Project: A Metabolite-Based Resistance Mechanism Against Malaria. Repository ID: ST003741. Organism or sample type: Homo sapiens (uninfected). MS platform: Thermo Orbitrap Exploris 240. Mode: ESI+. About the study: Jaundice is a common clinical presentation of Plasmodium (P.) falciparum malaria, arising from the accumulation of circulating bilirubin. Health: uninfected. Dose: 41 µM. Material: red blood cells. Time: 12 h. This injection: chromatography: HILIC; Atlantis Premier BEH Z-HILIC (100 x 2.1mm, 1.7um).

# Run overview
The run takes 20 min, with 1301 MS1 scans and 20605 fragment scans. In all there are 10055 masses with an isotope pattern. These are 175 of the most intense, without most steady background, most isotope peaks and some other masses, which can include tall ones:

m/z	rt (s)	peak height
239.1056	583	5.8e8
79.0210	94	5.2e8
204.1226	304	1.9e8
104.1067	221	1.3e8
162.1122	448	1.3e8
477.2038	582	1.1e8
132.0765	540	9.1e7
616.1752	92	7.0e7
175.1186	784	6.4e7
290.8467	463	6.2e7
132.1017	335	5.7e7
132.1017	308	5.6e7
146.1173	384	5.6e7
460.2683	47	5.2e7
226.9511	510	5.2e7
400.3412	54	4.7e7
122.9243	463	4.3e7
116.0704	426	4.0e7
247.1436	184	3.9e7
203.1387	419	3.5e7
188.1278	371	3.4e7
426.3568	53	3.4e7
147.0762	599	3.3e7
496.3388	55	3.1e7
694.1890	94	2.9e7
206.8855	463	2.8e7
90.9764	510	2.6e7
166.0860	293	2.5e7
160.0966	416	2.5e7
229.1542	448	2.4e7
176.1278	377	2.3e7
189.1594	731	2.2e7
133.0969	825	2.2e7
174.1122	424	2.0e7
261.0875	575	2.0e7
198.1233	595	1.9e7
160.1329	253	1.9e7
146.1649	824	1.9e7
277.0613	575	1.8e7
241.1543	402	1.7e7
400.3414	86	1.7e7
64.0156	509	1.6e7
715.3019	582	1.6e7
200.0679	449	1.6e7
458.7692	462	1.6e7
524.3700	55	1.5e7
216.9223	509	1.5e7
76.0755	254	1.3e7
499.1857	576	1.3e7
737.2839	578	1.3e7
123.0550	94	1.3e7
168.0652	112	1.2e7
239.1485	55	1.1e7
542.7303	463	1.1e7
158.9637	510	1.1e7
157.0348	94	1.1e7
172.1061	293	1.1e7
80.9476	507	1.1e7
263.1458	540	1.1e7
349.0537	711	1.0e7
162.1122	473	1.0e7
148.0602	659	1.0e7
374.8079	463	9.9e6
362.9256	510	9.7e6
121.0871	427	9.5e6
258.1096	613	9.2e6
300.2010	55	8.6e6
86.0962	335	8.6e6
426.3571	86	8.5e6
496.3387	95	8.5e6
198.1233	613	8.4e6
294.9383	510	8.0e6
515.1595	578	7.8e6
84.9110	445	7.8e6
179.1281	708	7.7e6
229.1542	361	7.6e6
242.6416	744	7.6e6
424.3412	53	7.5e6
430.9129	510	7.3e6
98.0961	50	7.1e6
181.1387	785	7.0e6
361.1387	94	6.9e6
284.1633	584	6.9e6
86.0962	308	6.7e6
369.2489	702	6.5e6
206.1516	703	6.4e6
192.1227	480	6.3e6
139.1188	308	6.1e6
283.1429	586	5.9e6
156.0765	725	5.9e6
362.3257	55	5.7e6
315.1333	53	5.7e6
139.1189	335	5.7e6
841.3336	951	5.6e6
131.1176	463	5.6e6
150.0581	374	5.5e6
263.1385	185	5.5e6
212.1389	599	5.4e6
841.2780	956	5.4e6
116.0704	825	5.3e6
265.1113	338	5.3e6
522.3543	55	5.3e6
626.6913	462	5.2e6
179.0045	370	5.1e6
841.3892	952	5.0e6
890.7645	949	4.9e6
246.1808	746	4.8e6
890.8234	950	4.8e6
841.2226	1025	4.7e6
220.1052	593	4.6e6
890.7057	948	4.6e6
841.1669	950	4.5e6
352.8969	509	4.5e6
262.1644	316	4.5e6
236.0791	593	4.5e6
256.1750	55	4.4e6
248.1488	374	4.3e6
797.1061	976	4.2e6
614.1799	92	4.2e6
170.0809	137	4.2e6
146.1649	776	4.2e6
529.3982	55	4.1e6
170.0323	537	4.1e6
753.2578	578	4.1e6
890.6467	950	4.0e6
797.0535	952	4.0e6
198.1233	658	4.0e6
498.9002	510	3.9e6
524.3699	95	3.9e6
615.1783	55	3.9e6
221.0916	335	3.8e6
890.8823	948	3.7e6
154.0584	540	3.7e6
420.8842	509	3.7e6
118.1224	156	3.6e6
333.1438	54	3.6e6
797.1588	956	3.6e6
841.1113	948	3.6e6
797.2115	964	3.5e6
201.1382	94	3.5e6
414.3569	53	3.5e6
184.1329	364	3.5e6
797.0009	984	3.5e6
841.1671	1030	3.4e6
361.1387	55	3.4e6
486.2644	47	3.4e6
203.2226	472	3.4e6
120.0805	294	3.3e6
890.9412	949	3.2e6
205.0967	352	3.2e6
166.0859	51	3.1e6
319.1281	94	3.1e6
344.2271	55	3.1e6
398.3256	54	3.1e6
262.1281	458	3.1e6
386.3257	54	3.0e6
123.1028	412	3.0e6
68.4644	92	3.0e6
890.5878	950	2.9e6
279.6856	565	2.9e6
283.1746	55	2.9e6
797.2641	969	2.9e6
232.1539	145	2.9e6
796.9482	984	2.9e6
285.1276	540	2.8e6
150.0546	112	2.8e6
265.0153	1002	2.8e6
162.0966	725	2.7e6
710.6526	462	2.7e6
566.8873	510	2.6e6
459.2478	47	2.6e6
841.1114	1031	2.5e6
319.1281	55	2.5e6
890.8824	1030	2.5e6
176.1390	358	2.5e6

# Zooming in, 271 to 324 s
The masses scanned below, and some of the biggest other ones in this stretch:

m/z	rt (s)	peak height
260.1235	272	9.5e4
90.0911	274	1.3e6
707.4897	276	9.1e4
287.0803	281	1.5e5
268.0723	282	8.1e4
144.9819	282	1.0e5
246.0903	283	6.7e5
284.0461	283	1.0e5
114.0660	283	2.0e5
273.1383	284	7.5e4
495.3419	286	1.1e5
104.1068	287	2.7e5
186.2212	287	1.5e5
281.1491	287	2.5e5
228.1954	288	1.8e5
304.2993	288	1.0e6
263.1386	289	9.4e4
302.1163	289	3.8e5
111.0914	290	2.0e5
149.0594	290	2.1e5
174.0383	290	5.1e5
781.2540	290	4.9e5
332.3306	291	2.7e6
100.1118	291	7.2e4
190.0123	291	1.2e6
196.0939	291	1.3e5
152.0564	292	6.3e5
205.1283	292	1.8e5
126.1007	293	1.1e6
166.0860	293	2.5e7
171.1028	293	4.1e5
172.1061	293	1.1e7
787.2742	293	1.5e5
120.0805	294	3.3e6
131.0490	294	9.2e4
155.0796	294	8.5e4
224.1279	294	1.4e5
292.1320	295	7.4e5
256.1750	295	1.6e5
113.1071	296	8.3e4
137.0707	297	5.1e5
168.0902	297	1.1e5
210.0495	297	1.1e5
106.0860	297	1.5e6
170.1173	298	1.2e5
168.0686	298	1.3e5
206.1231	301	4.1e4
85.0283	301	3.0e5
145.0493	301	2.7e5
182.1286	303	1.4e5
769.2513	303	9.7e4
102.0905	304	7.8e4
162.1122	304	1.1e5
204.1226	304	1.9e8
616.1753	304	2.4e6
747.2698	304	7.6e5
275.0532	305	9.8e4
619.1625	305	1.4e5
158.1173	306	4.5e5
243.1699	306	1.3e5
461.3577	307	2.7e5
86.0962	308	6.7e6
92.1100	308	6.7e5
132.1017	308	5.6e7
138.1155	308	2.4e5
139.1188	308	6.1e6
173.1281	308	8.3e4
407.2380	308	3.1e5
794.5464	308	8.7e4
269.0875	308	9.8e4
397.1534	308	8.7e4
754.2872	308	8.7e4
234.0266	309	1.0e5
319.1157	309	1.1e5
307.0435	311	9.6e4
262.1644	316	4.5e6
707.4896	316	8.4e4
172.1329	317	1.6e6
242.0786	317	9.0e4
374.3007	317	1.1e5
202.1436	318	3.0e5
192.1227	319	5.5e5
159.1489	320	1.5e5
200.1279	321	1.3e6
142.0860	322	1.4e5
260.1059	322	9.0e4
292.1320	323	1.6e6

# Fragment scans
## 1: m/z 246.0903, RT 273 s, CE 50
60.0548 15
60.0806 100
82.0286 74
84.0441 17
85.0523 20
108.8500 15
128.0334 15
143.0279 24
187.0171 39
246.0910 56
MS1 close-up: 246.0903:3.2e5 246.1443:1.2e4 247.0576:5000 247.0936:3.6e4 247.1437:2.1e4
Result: The ion is C9H16N3O3S+.
Fragment ions: m/z 60.0806 C3H10N+ loss of C6H6N2O3S | m/z 82.0286 C4H4NO+ loss of C5H12N2O2S | m/z 84.0441 C4H6NO+ loss of C5H10N2O2S | m/z 128.0334 C5H6NO3+ loss of C4H10N2S | m/z 143.0279 C5H7N2OS+ loss of C4H9NO2 | m/z 187.0171 C6H7N2O3S+ loss of C3H9N | m/z 246.0910 C9H16N3O3S+ (precursor)
Possible structures for C9H15N3O3S [M+H]+ (probability): C[N+](C)(C)C(CC1NC(=S)NC1=O)C(=O)[O-] (in silico): 0.08 | C[N+](C)(C)C(C(=O)[O-])C(O)c1c[nH]c(=S)[nH]1: 0.06 | none of these: 0.86

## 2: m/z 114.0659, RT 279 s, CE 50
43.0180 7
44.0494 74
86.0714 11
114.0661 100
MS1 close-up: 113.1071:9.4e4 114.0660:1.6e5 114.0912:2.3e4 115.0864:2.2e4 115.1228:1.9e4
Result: Likely formula C4H7N3O ([M+H]+, ion C4H8N3O+).
Fragment ions: m/z 43.0180 C2H3O+ loss of C2H5N3 | m/z 44.0494 C2H6N+ loss of C2H2N2O | m/z 86.0714 C3H8N3+ loss of CO | m/z 114.0661 C4H8N3O+ (precursor)
Possible structures for C4H7N3O [M+H]+ (probability): Creatinine, CN1CC(=O)NC1=N: 0.37 | none of these: 0.63

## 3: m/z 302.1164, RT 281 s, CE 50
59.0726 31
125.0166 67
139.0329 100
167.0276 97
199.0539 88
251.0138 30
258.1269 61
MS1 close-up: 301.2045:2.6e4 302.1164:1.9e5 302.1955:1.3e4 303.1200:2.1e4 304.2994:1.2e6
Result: Likely formula C12H19N3O4S ([M+H]+, ion C12H20N3O4S+). Class: Carboxylic acids and derivatives.
Fragment ions: m/z 125.0166 C5H5N2S+ loss of C7H15NO4 | m/z 139.0329 C6H7N2S+ loss of C6H13NO4 | m/z 167.0276 C7H7N2OS+ loss of C5H13NO3 | m/z 199.0539 C8H11N2O2S+ loss of C4H9NO2 | m/z 258.1269 C11H20N3O2S+ loss of CO2
Possible structures for C12H19N3O4S [M+H]+ (probability): COC(=O)CSc1ncc(CC(C(=O)[O-])[N+](C)(C)C)[nH]1 (in silico): 0.20 | none of these: 0.80

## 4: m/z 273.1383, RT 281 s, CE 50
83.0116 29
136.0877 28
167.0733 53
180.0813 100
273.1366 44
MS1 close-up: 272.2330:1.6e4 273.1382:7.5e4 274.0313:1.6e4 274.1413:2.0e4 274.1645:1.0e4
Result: The ion is C19H17N2+. A better scan would help confirm this.
Fragment ions: m/z 167.0733 C12H9N+• | m/z 180.0813 C13H10N+ loss of C6H7N | m/z 273.1366 C19H17N2+ (precursor)
Possible structures for C19H16N2 [M+H]+ (probability): 9-(2-pyridin-2-ylethyl)carbazole, c1ccc(CCn2c3ccccc3c3ccccc32)nc1: 0.07 | 9-(2-pyridin-4-ylethyl)carbazole, c1ccc2c(c1)c1ccccc1n2CCc1ccncc1: 0.05 | none of these: 0.88

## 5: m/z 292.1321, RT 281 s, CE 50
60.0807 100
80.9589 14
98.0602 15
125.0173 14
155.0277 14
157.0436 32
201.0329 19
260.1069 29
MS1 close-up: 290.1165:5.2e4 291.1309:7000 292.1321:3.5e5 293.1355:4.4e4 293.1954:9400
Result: Losses from the precursor: CH4O to 260.1069. Small ions: 98.0602 C5H8NO+, 60.0807 C3H10N+.

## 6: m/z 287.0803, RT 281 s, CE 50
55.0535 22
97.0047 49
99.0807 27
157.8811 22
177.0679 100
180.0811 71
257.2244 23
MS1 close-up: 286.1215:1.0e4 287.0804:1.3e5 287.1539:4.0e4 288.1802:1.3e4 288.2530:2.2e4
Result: Likely formula C9H20O6P2 ([M+H]+, ion C9H21O6P2+). A better scan would help confirm this.
Fragment ions: m/z 55.0535 C4H7+ | m/z 97.0047 CH6O3P+ loss of C8H15O3P | m/z 99.0807 C6H11O+ loss of C3H10O5P2 | m/z 177.0679 C7H14O3P+ loss of C2H7O3P
Possible structures for C9H20O6P2 [M+H]+ (probability): CCC1(COP(C)(=O)OC)COP(C)(=O)OC1: 0.38 | none of these: 0.62

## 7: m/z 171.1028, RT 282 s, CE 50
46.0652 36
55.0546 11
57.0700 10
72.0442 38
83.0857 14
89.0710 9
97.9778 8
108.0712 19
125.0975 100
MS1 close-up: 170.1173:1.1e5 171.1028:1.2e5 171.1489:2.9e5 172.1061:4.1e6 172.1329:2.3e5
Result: Losses from the precursor: CH2O2 to 125.0975. Small ions: 83.0857 C6H11+, 57.0700 C4H9+, 55.0546 C4H7+, 46.0652 C2H8N+. The spectrum may be mixed.

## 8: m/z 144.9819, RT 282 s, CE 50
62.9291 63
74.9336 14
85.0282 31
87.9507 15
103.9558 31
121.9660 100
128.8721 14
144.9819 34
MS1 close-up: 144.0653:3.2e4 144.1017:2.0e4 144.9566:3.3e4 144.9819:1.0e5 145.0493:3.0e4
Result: Likely inorganic or metal-containing ion.

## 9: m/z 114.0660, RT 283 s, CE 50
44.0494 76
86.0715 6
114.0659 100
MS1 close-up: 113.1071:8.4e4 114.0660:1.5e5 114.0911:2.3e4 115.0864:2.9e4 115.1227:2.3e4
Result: Likely Creatinine, CN1CC(=O)NC1=N (C4H7N3O, [M+H]+).
Fragment ions: m/z 44.0494 C2H6N+ loss of C2H2N2O | m/z 86.0715 C3H8N3+ loss of CO | m/z 114.0659 C4H8N3O+ (precursor)
Possible structures for C4H7N3O [M+H]+ (probability): Creatinine, CN1CC(=O)NC1=N: 0.85 | none of these: 0.15

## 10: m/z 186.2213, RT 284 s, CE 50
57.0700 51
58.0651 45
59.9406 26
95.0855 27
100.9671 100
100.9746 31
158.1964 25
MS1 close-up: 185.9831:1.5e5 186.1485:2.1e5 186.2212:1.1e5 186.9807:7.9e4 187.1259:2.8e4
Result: The ion is C12H28N+. A better scan would help confirm this. The spectrum may be mixed.

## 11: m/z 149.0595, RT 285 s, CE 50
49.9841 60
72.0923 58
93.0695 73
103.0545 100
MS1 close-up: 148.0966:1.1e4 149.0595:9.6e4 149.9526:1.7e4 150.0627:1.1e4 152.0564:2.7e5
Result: Likely formula C9H8O2 ([M+H]+, ion C9H9O2+).
Fragment ions: m/z 93.0695 C7H9+ loss of C2O2 | m/z 103.0545 C8H7+ loss of CH2O2
Possible structures for C9H8O2 [M+H]+ (probability): 3-benzyloxiran-2-one, O=C1OC1Cc1ccccc1: 0.10 | none of these: 0.90

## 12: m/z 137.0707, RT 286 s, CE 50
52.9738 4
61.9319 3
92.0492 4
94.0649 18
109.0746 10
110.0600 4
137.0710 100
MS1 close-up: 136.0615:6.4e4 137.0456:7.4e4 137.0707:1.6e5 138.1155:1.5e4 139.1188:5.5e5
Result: The ion is C7H9N2O+.
Fragment ions: m/z 92.0492 C6H6N+ loss of CH3NO | m/z 94.0649 C6H8N+ loss of HNCO | m/z 110.0600 C6H8NO+ loss of HCN | m/z 137.0710 C7H9N2O+ (precursor)

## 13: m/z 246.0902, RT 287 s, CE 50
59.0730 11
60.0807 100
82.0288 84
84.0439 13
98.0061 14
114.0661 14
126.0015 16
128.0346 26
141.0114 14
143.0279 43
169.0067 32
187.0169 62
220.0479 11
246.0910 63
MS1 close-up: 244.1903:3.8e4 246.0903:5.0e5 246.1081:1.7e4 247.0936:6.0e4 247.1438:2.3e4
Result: The ion is C9H16N3O3S+. Class: Carboxylic acids and derivatives.
Fragment ions: m/z 60.0807 C3H10N+ loss of C6H6N2O3S | m/z 82.0288 C4H4NO+ loss of C5H12N2O2S | m/z 84.0439 C4H6NO+ loss of C5H10N2O2S | m/z 98.0061 C4H4NS+ loss of C5H12N2O3 | m/z 114.0661 C4H8N3O+ loss of C5H8O2S | m/z 126.0015 C5H4NOS+ loss of C4H12N2O2 | m/z 128.0346 C5H6NO3+ loss of C4H10N2S | m/z 141.0114 C5H5N2OS+ loss of C4H11NO2 | m/z 143.0279 C5H7N2OS+ loss of C4H9NO2 | m/z 169.0067 C6H5N2O2S+ | m/z 187.0169 C6H7N2O3S+ loss of C3H9N | m/z 246.0910 C9H16N3O3S+ (precursor)
Possible structures for C9H15N3O3S [M+H]+ (probability): C[N+](C)(C)C(CC1NC(=S)NC1=O)C(=O)[O-] (in silico): 0.08 | C[N+](C)(C)C(C(=O)[O-])C(O)c1c[nH]c(=S)[nH]1: 0.06 | none of these: 0.86

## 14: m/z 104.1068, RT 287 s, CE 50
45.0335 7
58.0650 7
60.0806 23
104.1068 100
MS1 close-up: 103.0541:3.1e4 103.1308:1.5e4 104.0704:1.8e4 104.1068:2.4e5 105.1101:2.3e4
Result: [M]+ of C5H14NO: Choline, C[N+](C)(C)CCO.
Fragment ions: m/z 45.0335 C2H5O+ loss of C3H9N | m/z 58.0650 C3H8N+ dimethyliminium | m/z 60.0806 C3H10N+ protonated trimethylamine | m/z 104.1068 C5H14NO+ (precursor)
Possible structures for C5H14NO [M]+ (probability): Choline, C[N+](C)(C)CCO: 0.95 | none of these: 0.05

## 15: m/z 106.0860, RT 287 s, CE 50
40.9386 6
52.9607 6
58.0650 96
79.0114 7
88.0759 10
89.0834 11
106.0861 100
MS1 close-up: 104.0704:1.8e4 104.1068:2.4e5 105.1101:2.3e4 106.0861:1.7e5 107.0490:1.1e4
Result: Likely formula C4H11NO2 ([M+H]+, ion C4H12NO2+).
Fragment ions: m/z 58.0650 C3H8N+ loss of CH4O2 | m/z 88.0759 C4H10NO+ loss of H2O | m/z 106.0861 C4H12NO2+ (precursor)
Possible structures for C4H11NO2 [M+H]+ (probability): 2-hydroxy-N,N-dimethylethanamine oxide, C[N+](C)([O-])CCO: 0.49 | none of these: 0.51

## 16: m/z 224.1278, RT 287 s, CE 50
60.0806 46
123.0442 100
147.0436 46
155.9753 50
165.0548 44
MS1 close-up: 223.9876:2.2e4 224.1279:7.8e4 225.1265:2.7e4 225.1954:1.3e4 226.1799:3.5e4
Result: The ion is C12H18NO3+.
Fragment ions: m/z 60.0806 C3H10N+ loss of C9H8O3 | m/z 123.0442 C7H7O2+ loss of C5H11NO | m/z 147.0436 C9H7O2+ | m/z 165.0548 C9H9O3+ loss of C3H9N

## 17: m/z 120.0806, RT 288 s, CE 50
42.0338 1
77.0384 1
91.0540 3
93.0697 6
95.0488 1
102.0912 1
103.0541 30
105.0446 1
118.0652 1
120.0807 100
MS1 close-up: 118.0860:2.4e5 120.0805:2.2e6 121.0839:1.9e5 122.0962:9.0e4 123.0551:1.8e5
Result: The ion is C8H10N+. May be an in-source fragment.
Fragment ions: m/z 91.0540 C7H7+ loss of CH3N | m/z 93.0697 C7H9+ loss of HCN | m/z 103.0541 C8H7+ loss of NH3 | m/z 120.0807 C8H10N+ (precursor)

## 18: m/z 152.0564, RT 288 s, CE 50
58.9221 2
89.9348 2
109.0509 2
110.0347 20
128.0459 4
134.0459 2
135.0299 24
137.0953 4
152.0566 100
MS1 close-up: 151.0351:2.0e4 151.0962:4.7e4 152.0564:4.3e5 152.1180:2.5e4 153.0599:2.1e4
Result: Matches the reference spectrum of guanine. Formula C5H5N5O, ion [M+H]+, structure Nc1nc(O)c2[nH]cnc2n1.
Fragment ions: m/z 109.0509 C4H5N4+ loss of HNCO | m/z 110.0347 C4H4N3O+ loss of CH2N2 | m/z 134.0459 C5H4N5+ loss of H2O | m/z 135.0299 C5H3N4O+ loss of NH3 | m/z 152.0566 C5H6N5O+ (precursor)

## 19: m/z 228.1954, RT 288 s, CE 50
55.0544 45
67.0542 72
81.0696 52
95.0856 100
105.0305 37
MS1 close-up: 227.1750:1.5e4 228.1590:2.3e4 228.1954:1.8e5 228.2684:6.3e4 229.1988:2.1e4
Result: The ion is C13H26NO2+.
Fragment ions: m/z 55.0544 C4H7+ loss of C9H19NO2 | m/z 67.0542 C5H7+ loss of C8H19NO2 | m/z 81.0696 C6H9+ loss of C7H17NO2 | m/z 95.0856 C7H11+ loss of C6H15NO2

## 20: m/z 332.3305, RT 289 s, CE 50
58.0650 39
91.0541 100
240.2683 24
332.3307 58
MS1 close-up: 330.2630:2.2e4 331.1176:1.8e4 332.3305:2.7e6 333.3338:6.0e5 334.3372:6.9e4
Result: Benzyl-dimethyl-tetradecylammonium, CCCCCCCCCCCCCC[N+](C)(C)Cc1ccccc1 or a close isomer (C23H42N, [M]+).
Fragment ions: m/z 58.0650 C3H8N+ | m/z 91.0541 C7H7+ | m/z 240.2683 C16H34N+ loss of C7H8 | m/z 332.3307 C23H42N+ (precursor)

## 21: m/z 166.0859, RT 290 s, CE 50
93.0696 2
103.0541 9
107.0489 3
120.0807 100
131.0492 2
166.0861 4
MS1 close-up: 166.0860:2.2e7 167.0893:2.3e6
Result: Level 2: Phenylalanine | C9H11NO2 | [M+H]+ | NC(Cc1ccccc1)C(=O)O.
Fragment ions: m/z 93.0696 C7H9+ loss of C2H3NO2 | m/z 103.0541 C8H7+ loss of CH5NO2 | m/z 107.0489 C7H7O+ loss of C2H5NO | m/z 120.0807 C8H10N+ loss of CH2O2 | m/z 131.0492 C9H7O+ loss of H2O + NH3 | m/z 166.0861 C9H12NO2+ (precursor)

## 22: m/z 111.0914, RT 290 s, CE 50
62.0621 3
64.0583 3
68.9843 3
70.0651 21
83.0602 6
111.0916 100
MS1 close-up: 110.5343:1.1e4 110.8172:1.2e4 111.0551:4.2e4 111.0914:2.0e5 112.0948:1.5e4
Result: The ion is C6H11N2+.
Fragment ions: m/z 70.0651 C4H8N+ loss of C2H3N | m/z 83.0602 C4H7N2+ loss of C2H4 | m/z 111.0916 C6H11N2+ (precursor)

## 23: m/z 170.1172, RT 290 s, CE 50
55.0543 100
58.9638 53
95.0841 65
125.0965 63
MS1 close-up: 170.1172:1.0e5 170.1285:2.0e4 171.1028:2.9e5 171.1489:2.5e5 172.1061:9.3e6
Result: The ion is C9H16NO2+.
Fragment ions: m/z 55.0543 C4H7+ loss of C5H9NO2 | m/z 125.0965 C8H13O+ loss of CH3NO

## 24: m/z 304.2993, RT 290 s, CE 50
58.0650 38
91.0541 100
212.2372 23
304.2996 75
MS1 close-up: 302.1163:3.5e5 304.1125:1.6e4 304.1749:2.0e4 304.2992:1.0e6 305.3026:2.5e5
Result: The ion is C21H38N+.
Fragment ions: m/z 58.0650 C3H8N+ | m/z 91.0541 C7H7+ | m/z 212.2372 C14H30N+ loss of C7H8 | m/z 304.2996 C21H38N+ (precursor)

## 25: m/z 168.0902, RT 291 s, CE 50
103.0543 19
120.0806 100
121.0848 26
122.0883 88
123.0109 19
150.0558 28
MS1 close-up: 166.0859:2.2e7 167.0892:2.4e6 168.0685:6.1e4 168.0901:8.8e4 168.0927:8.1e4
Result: Small ions: 120.0806 C8H10N+, 103.0543 C8H7+. The spectrum may be mixed.

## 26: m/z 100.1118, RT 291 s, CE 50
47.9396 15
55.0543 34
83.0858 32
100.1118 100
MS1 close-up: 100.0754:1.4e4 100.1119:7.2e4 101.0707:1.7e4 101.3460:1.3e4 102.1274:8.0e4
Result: The ion is C6H14N+.
Fragment ions: m/z 55.0543 C4H7+ loss of C2H7N | m/z 83.0858 C6H11+ loss of NH3 | m/z 100.1118 C6H14N+ (precursor)

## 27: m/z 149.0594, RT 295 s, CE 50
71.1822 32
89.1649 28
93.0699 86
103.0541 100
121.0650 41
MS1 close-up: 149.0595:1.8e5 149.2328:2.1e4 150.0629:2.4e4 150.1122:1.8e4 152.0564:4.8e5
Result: Likely formula C9H8O2 ([M+H]+, ion C9H9O2+).
Fragment ions: m/z 93.0699 C7H9+ loss of C2O2 | m/z 103.0541 C8H7+ loss of CH2O2 | m/z 121.0650 C8H9O+ loss of CO
Possible structures for C9H8O2 [M+H]+ (probability): 3-Isochromanone, O=C1Cc2ccccc2CO1: 0.14 | none of these: 0.86

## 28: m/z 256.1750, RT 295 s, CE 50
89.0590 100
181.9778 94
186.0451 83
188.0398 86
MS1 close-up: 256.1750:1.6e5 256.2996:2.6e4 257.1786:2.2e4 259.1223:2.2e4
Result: Ion formula probably C10H26NO6+. A better scan would help confirm this. Much of the strong signal is not assigned to this ion.

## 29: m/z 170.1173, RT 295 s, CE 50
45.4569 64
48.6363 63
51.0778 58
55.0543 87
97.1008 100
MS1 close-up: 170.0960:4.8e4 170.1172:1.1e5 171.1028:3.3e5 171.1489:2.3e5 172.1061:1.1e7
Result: The ion is C9H16NO2+.
Fragment ions: m/z 55.0543 C4H7+ loss of C5H9NO2 | m/z 97.1008 C7H13+ loss of C2H3NO2

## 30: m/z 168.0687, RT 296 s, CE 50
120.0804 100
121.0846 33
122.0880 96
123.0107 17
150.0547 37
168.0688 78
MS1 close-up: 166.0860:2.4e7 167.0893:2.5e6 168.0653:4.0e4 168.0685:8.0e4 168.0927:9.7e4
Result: No confident match or formula. The spectrum may be mixed.

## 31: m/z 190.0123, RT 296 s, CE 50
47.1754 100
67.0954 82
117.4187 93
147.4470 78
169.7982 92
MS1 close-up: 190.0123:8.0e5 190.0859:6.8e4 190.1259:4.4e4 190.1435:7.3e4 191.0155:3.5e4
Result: Elutes with scan 18, and the two masses fit one molecule, C5H5N5O, as [M+H]+ there and [M+K]+ here. The ion is then C5H5KN5O+.

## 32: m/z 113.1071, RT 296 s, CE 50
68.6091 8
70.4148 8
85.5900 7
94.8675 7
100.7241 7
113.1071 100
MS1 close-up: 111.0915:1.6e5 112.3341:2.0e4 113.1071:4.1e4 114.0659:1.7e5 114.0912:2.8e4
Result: The ion is C6H13N2+. A better scan would help confirm this.

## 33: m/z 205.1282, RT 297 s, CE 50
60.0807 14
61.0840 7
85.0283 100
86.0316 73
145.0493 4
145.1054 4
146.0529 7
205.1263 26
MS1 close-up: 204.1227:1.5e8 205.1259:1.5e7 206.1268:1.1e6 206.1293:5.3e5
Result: Small ions: 60.0807 C3H10N+.

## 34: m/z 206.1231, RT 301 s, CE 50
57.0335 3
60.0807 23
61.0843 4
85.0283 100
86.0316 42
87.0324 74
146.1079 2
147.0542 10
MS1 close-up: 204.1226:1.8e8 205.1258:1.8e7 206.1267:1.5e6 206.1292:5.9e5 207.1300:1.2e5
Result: No annotation. The spectrum may be mixed.

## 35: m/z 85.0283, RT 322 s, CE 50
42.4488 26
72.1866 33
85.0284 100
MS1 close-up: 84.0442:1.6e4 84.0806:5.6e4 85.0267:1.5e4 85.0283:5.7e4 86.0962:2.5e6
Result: The ion is C4H5O2+. A better scan would help confirm this.

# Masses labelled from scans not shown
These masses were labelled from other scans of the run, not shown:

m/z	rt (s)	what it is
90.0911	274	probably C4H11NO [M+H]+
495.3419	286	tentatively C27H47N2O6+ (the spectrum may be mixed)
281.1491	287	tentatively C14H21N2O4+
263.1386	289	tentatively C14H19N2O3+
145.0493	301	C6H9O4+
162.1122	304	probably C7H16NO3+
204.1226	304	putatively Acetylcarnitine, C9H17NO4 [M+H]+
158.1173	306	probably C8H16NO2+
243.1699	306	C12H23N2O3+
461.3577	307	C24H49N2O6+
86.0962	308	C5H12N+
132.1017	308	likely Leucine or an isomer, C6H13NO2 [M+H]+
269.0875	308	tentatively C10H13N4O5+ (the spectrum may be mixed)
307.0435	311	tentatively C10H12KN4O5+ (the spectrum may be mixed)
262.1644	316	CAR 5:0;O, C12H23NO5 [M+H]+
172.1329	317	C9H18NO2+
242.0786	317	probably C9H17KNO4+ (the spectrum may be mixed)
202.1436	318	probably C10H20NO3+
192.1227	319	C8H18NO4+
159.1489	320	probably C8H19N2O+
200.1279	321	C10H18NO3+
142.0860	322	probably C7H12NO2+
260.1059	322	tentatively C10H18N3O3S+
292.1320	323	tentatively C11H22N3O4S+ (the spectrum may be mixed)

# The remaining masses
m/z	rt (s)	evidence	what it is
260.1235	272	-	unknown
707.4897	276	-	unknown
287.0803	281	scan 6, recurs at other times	probably C9H20O6P2 [M+H]+ (perhaps background, or a peak's tail)
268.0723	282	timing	probably [M+Na]+ of the molecule that gives 246.0903 (C9H15N3O3S)
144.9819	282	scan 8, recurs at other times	probably an inorganic or metal-containing ion (perhaps background, or a peak's tail)
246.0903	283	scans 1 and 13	C9H16N3O3S+, which with 268.0723 and 284.0461 fits [M+H]+ of C9H15N3O3S
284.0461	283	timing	probably [M+K]+ of the molecule that gives 246.0903 (C9H15N3O3S)
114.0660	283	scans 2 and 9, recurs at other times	likely Creatinine, C4H7N3O [M+H]+ (perhaps background, or a peak's tail)
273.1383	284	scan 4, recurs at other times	probably C19H17N2+ (perhaps background, or a peak's tail)
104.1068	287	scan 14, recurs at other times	Choline, C5H14NO [M]+ (perhaps background, or a peak's tail)
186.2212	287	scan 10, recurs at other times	probably C12H28N+ (the spectrum may be mixed) (perhaps background, or a peak's tail)
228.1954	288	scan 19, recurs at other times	C13H26NO2+ (perhaps background, or a peak's tail)
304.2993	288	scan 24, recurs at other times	C21H38N+ (perhaps background, or a peak's tail)
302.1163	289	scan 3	probably C12H19N3O4S [M+H]+
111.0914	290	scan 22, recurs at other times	C6H11N2+ (perhaps background, or a peak's tail)
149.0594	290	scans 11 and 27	probably C9H8O2 [M+H]+
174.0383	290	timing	probably [M+Na]+ of the molecule that gives 152.0564 (putatively guanine)
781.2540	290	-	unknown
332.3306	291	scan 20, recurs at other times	Benzyl-dimethyl-tetradecylammonium or an isomer, C23H42N [M]+, usually a lab contaminant (perhaps background, or a peak's tail)
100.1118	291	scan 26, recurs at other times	C6H14N+ (perhaps background, or a peak's tail)
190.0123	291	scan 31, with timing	probably [M+K]+ of the molecule that gives 152.0564 (putatively guanine)
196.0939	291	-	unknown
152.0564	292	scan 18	putatively guanine, C5H5N5O [M+H]+
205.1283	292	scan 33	unknown
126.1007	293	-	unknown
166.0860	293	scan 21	putatively Phenylalanine, C9H11NO2 [M+H]+
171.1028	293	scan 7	unknown
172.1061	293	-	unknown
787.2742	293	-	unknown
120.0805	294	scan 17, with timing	C8H10N+, probably an in-source fragment of the molecule that gives 166.0860 (putatively Phenylalanine)
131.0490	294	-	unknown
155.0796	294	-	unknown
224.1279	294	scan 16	C12H18NO3+
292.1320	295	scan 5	unknown
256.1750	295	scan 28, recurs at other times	tentatively C10H26NO6+ (the spectrum may be mixed) (perhaps background, or a peak's tail)
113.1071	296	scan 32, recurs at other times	probably C6H13N2+ (perhaps background, or a peak's tail)
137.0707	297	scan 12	C7H9N2O+
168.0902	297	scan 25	unknown
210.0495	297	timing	probably [M+2Na-H]+ of the molecule that gives 166.0860 (putatively Phenylalanine)
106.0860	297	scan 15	probably C4H11NO2 [M+H]+
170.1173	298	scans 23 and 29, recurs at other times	C9H16NO2+ (perhaps background, or a peak's tail)
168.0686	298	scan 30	unknown
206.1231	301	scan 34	unknown
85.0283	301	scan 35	probably C4H5O2+
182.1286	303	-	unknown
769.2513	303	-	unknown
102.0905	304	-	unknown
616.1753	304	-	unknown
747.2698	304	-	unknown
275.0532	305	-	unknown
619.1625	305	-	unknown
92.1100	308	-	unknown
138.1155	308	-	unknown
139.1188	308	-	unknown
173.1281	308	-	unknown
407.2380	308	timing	probably [2M+H]+ of the molecule that gives 204.1226 (putatively Acetylcarnitine)
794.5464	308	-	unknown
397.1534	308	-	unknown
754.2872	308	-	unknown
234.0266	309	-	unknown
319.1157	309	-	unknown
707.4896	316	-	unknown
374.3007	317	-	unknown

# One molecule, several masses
- At 283 s, 3 masses probably come from one molecule, C9H15N3O3S: 246.0903 [M+H]+, 268.0723 [M+Na]+ and 284.0461 [M+K]+.
- At 292 s, 3 masses probably come from one molecule, putatively guanine (C5H5N5O): 152.0564 [M+H]+, 174.0383 [M+Na]+ and 190.0123 [M+K]+.
- At 293 s, 3 masses probably come from one molecule, putatively Phenylalanine (C9H11NO2): 166.0860 [M+H]+, 210.0495 [M+2Na-H]+ and 120.0805 fragment.
- At 304 s, 2 masses probably come from one molecule, putatively Acetylcarnitine (C9H17NO4): 204.1226 [M+H]+ and 407.2380 [2M+H]+.